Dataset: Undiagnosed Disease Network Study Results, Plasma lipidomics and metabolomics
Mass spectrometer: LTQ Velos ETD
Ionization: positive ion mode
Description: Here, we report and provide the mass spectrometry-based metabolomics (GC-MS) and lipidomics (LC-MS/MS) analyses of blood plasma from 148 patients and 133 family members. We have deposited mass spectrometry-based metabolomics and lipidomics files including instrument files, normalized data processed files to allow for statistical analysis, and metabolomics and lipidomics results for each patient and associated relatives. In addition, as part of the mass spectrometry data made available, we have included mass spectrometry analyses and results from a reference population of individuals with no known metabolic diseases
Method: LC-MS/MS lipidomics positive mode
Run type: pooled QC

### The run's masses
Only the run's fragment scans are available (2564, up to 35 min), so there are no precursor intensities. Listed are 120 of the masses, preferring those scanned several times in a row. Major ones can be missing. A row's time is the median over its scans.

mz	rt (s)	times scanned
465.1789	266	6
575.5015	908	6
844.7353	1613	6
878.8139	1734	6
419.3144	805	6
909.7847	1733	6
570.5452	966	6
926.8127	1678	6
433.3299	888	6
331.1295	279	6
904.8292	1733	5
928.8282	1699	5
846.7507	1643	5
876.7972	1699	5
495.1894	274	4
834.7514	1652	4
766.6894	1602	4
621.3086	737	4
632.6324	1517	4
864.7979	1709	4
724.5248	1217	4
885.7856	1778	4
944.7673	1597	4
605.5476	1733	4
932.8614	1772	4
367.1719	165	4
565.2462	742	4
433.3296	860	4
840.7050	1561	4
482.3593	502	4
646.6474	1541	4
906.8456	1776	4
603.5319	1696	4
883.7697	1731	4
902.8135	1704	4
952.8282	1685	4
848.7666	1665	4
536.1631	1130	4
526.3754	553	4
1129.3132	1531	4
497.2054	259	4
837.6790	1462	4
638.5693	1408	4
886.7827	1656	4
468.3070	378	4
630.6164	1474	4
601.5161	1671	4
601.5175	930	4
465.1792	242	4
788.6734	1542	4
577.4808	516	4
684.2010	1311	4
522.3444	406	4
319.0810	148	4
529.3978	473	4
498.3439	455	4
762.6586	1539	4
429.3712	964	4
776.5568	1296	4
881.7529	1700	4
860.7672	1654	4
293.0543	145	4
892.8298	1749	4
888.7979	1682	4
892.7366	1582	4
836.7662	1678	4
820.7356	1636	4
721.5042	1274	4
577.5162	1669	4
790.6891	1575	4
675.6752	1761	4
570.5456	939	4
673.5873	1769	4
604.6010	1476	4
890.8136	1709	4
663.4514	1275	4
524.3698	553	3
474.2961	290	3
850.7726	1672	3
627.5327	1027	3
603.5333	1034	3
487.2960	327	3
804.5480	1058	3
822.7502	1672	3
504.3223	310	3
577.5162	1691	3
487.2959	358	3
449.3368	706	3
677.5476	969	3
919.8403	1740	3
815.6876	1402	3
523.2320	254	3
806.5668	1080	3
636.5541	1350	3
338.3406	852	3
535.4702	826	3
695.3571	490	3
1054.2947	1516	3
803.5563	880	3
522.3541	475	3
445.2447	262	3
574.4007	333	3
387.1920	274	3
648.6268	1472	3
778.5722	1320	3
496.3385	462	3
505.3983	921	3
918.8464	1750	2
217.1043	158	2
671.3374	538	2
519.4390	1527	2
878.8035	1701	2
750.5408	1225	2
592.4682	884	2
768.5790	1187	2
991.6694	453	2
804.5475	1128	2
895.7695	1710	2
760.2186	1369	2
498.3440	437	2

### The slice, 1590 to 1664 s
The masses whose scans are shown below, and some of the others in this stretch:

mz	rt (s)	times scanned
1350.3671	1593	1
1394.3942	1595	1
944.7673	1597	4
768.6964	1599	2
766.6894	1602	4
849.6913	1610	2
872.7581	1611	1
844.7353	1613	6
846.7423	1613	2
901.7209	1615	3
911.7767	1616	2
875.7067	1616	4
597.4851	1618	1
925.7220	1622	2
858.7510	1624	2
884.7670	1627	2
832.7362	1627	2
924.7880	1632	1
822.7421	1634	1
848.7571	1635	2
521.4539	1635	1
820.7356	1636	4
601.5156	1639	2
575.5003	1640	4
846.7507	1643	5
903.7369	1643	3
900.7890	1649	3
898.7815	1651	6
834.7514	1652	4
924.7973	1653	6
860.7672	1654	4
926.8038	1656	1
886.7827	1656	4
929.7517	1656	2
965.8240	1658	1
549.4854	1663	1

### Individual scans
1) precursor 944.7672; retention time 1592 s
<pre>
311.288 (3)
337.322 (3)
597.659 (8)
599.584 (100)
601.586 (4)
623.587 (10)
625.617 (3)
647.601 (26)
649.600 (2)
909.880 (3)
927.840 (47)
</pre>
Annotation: Composition C61H102NO6+; not identified further. This scan alone may not settle the call.

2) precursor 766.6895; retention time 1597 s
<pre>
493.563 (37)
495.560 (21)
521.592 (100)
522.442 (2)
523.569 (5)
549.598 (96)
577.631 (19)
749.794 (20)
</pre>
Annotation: Best ion formula, uncertain: C47H92NO6+. This scan alone may not settle the call.

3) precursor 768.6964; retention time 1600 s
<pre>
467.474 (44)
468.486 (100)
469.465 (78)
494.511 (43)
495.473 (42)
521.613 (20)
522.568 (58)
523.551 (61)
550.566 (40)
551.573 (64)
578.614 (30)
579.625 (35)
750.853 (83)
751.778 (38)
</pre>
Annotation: Best ion formula, uncertain: C47H92NO6+. The selected precursor is its M+2 isotope peak.

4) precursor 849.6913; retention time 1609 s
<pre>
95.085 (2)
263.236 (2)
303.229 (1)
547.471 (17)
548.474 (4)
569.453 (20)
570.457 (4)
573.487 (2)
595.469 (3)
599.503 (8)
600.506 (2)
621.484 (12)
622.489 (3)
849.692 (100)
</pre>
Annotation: Best ion formula, uncertain: C53H94NaO6+.
Annotated peaks:
  849.692 precursor
  621.484 C39H66NaO4+
  599.503 C39H67O4+
  573.487 C37H65O4+
  547.471 C35H63O4+
  303.229 C18H32NaO2+
  263.236 C18H31O+
  95.085 C7H11+

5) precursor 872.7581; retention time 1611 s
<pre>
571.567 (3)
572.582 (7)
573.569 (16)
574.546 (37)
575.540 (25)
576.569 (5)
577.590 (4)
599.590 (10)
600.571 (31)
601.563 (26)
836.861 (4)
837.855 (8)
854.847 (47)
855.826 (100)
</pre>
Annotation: Composition C55H100NO6+; not identified further. The selected precursor is its M+2 isotope peak.

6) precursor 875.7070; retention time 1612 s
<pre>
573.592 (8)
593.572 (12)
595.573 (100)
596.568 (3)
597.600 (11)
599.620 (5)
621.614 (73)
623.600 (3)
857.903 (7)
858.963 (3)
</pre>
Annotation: Composition C55H96NaO6+; not identified further. This scan alone may not settle the call.

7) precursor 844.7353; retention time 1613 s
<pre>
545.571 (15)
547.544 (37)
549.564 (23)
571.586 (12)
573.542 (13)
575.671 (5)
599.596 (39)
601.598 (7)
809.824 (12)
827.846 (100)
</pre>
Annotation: Best ion formula, uncertain: C53H98NO6+. This scan alone may not settle the call.

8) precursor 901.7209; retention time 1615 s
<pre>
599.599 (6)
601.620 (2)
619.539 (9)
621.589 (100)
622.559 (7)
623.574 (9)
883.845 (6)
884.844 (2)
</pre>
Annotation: Composition C57H98NaO6+; not identified further. This scan alone may not settle the call.

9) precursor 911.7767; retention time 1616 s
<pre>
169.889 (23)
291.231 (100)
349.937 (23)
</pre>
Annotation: Best ion formula, uncertain: C57H103N2O6+. Another ion of the same compound would help confirm this.
Annotated peaks:
  291.231 C19H31O2+

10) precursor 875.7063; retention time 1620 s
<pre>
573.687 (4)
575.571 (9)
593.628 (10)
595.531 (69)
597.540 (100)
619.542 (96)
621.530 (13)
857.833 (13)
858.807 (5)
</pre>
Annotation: Composition C55H96NaO6+; not identified further. This scan alone may not settle the call.

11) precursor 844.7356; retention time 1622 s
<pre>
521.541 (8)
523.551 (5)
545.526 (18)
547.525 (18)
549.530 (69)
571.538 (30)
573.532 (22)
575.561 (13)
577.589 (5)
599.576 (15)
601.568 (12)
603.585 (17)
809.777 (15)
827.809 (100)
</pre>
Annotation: Best ion formula, uncertain: C53H98NO6+. This scan alone may not settle the call.

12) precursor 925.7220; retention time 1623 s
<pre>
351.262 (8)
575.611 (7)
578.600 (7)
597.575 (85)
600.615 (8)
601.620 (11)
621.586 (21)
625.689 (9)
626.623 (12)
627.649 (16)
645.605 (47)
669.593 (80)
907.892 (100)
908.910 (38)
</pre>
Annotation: Composition C59H98NaO6+; not identified further. This scan alone may not settle the call.

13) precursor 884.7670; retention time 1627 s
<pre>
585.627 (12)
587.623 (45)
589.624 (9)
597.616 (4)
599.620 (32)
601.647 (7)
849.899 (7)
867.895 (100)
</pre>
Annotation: Best ion formula, uncertain: C56H102NO6+. Much of the strong signal is not assigned to this ion.

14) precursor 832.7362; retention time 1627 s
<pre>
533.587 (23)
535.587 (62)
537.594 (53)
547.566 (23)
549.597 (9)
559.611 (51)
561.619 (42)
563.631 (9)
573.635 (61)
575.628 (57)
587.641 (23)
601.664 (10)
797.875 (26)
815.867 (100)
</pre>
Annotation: Best ion formula, uncertain: C52H98NO6+.

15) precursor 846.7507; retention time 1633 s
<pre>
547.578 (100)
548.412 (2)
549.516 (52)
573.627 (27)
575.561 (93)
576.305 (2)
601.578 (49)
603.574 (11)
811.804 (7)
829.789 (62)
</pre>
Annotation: Composition C53H100NO6+; not identified further. Likely class: Glycerolipids. This scan alone may not settle the call.
Annotated peaks:
  601.578 C40H75NO2+•
  547.578 C38H75O+

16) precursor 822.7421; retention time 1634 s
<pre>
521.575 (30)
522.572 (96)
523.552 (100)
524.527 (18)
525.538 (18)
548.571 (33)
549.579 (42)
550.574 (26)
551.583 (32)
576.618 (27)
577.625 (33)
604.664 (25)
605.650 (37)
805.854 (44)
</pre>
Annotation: Best ion formula, uncertain: C51H98NO6+. The selected precursor is its M+2 isotope peak.

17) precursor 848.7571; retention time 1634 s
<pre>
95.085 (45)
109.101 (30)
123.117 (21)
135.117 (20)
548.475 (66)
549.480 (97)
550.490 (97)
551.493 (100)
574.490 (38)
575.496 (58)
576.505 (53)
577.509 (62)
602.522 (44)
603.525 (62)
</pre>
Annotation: Composition C53H100NO6+; not identified further. The selected precursor is its M+2 isotope peak.

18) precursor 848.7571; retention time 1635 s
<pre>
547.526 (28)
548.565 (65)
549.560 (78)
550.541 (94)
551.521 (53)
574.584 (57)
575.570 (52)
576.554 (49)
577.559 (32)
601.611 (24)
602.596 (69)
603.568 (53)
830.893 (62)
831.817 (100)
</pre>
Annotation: Best ion formula, uncertain: C53H100NO6+. The selected precursor is its M+2 isotope peak.

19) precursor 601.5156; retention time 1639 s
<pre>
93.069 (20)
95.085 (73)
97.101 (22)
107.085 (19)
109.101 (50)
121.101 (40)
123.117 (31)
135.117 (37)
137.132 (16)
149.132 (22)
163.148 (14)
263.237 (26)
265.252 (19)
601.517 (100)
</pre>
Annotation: Likely formula C39H70O5 ([M+H-H2O]+, ion C39H69O4+).
Annotated peaks:
  601.517 precursor
  265.252 C18H33O+
  263.237 C18H31O+
  163.148 C12H19+
  149.132 C11H17+
  137.132 C10H17+
  135.117 C10H15+
  123.117 C9H15+
  121.101 C9H13+
  109.101 C8H13+
  107.085 C8H11+
  97.101 C7H13+
  95.085 C7H11+
  93.069 C7H9+

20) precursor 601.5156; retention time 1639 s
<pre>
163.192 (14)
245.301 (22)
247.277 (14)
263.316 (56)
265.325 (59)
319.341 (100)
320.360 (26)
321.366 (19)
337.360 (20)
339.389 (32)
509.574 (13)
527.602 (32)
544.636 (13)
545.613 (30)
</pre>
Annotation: Best ion formula, uncertain: C39H69O4+. This scan alone may not settle the call.

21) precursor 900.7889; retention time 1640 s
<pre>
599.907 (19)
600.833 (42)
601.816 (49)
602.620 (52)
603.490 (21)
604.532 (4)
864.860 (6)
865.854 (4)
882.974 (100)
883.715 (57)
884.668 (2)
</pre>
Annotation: Composition C57H104NO6+; not identified further. The selected precursor is its M+2 isotope peak.

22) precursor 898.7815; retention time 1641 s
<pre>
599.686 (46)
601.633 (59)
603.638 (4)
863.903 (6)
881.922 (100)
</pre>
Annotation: Best ion formula, uncertain: C57H104NO6+.

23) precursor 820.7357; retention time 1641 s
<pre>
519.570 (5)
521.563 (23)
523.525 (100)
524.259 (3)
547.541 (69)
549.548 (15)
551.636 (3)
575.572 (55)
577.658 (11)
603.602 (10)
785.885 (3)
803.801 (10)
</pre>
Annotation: Composition C51H98NO6+; not identified further. This scan alone may not settle the call.

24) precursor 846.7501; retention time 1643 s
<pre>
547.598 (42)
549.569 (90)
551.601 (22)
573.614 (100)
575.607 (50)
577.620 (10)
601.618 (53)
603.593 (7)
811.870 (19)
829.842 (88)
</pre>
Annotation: Composition C53H100NO6+; not identified further. This scan alone may not settle the call.

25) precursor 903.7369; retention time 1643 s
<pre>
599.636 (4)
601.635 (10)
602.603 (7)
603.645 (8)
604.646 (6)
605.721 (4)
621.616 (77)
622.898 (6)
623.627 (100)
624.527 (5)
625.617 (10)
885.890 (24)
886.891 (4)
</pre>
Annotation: Composition C57H100NaO6+; not identified further. This scan alone may not settle the call.

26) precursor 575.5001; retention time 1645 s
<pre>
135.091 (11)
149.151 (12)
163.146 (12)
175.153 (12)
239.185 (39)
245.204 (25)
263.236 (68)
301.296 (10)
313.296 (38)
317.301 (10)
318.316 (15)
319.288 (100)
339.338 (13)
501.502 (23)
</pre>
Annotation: Composition C37H67O4+; not identified further. This scan alone may not settle the call.

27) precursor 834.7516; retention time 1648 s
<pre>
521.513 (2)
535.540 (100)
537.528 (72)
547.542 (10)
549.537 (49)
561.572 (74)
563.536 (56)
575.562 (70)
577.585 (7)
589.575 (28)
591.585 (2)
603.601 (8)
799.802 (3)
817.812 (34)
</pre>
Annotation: Best ion formula, uncertain: C52H100NO6+. This scan alone may not settle the call.

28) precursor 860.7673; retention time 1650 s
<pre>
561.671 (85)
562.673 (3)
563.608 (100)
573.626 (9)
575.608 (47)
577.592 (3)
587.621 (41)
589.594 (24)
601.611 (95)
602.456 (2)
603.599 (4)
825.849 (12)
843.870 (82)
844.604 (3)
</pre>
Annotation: Best ion formula, uncertain: C54H102NO6+.

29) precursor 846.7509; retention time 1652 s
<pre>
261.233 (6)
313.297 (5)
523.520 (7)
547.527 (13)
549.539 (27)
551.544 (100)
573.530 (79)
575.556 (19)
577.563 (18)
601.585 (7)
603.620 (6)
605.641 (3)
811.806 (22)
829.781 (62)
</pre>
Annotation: Composition C53H100NO6+; not identified further. This scan alone may not settle the call.

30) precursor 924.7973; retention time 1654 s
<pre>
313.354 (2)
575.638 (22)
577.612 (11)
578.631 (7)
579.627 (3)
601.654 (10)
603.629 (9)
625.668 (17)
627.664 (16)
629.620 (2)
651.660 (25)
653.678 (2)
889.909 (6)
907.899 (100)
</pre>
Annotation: Best ion formula, uncertain: C59H106NO6+. Much of the strong signal is not assigned to this ion.

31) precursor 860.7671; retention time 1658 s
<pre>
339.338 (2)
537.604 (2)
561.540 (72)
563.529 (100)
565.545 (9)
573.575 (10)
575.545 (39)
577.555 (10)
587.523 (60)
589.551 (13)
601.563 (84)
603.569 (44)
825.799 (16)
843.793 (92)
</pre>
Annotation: Best ion formula, uncertain: C54H102NO6+.

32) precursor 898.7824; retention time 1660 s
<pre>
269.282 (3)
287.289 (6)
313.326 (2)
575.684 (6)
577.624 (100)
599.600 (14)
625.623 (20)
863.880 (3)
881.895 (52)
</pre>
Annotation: Best ion formula, uncertain: C57H104NO6+.

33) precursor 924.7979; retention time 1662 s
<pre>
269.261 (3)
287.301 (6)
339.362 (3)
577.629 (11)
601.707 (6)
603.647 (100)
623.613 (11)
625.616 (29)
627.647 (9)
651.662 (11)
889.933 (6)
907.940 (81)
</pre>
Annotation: Best ion formula, uncertain: C59H106NO6+.

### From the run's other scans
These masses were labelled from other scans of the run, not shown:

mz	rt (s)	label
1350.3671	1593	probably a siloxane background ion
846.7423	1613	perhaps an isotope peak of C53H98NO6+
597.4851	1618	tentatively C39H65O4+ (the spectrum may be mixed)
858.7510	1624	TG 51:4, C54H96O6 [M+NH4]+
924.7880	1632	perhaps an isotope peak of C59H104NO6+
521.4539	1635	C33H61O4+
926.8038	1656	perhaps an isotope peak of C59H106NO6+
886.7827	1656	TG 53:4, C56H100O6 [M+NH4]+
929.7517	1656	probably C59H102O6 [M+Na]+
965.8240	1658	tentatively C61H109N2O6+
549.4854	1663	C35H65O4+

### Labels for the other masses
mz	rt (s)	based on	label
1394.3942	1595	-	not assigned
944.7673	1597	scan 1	probably C61H102NO6+
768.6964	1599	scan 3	perhaps an isotope peak of C47H92NO6+
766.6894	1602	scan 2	tentatively C47H92NO6+
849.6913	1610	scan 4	tentatively C53H94NaO6+
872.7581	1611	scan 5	perhaps an isotope peak of C55H100NO6+
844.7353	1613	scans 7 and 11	tentatively C53H98NO6+
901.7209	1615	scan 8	probably C57H98NaO6+
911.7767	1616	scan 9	tentatively C57H103N2O6+
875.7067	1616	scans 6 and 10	probably C55H96NaO6+
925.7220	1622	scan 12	probably C59H98NaO6+
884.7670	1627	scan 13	tentatively C56H102NO6+ (the spectrum may be mixed)
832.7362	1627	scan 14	tentatively C52H98NO6+
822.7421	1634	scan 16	perhaps an isotope peak of C51H98NO6+
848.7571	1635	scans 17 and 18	perhaps an isotope peak of C53H100NO6+
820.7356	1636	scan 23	probably C51H98NO6+
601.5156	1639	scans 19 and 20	probably C39H70O5 [M+H-H2O]+
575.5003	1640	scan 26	probably C37H67O4+
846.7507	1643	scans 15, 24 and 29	probably C53H100NO6+
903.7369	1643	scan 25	probably C57H100NaO6+
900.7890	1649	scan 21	perhaps an isotope peak of C57H104NO6+
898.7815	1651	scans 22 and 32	tentatively C57H104NO6+
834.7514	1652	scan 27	tentatively C52H100NO6+
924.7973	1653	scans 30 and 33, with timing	probably [M+NH4]+ of the molecule that gives 929.7517 (C59H102O6)
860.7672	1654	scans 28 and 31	tentatively C54H102NO6+

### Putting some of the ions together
- At 1656 s, 2 masses probably come from one molecule, C59H102O6: 929.7517 [M+Na]+ and 924.7973 [M+NH4]+.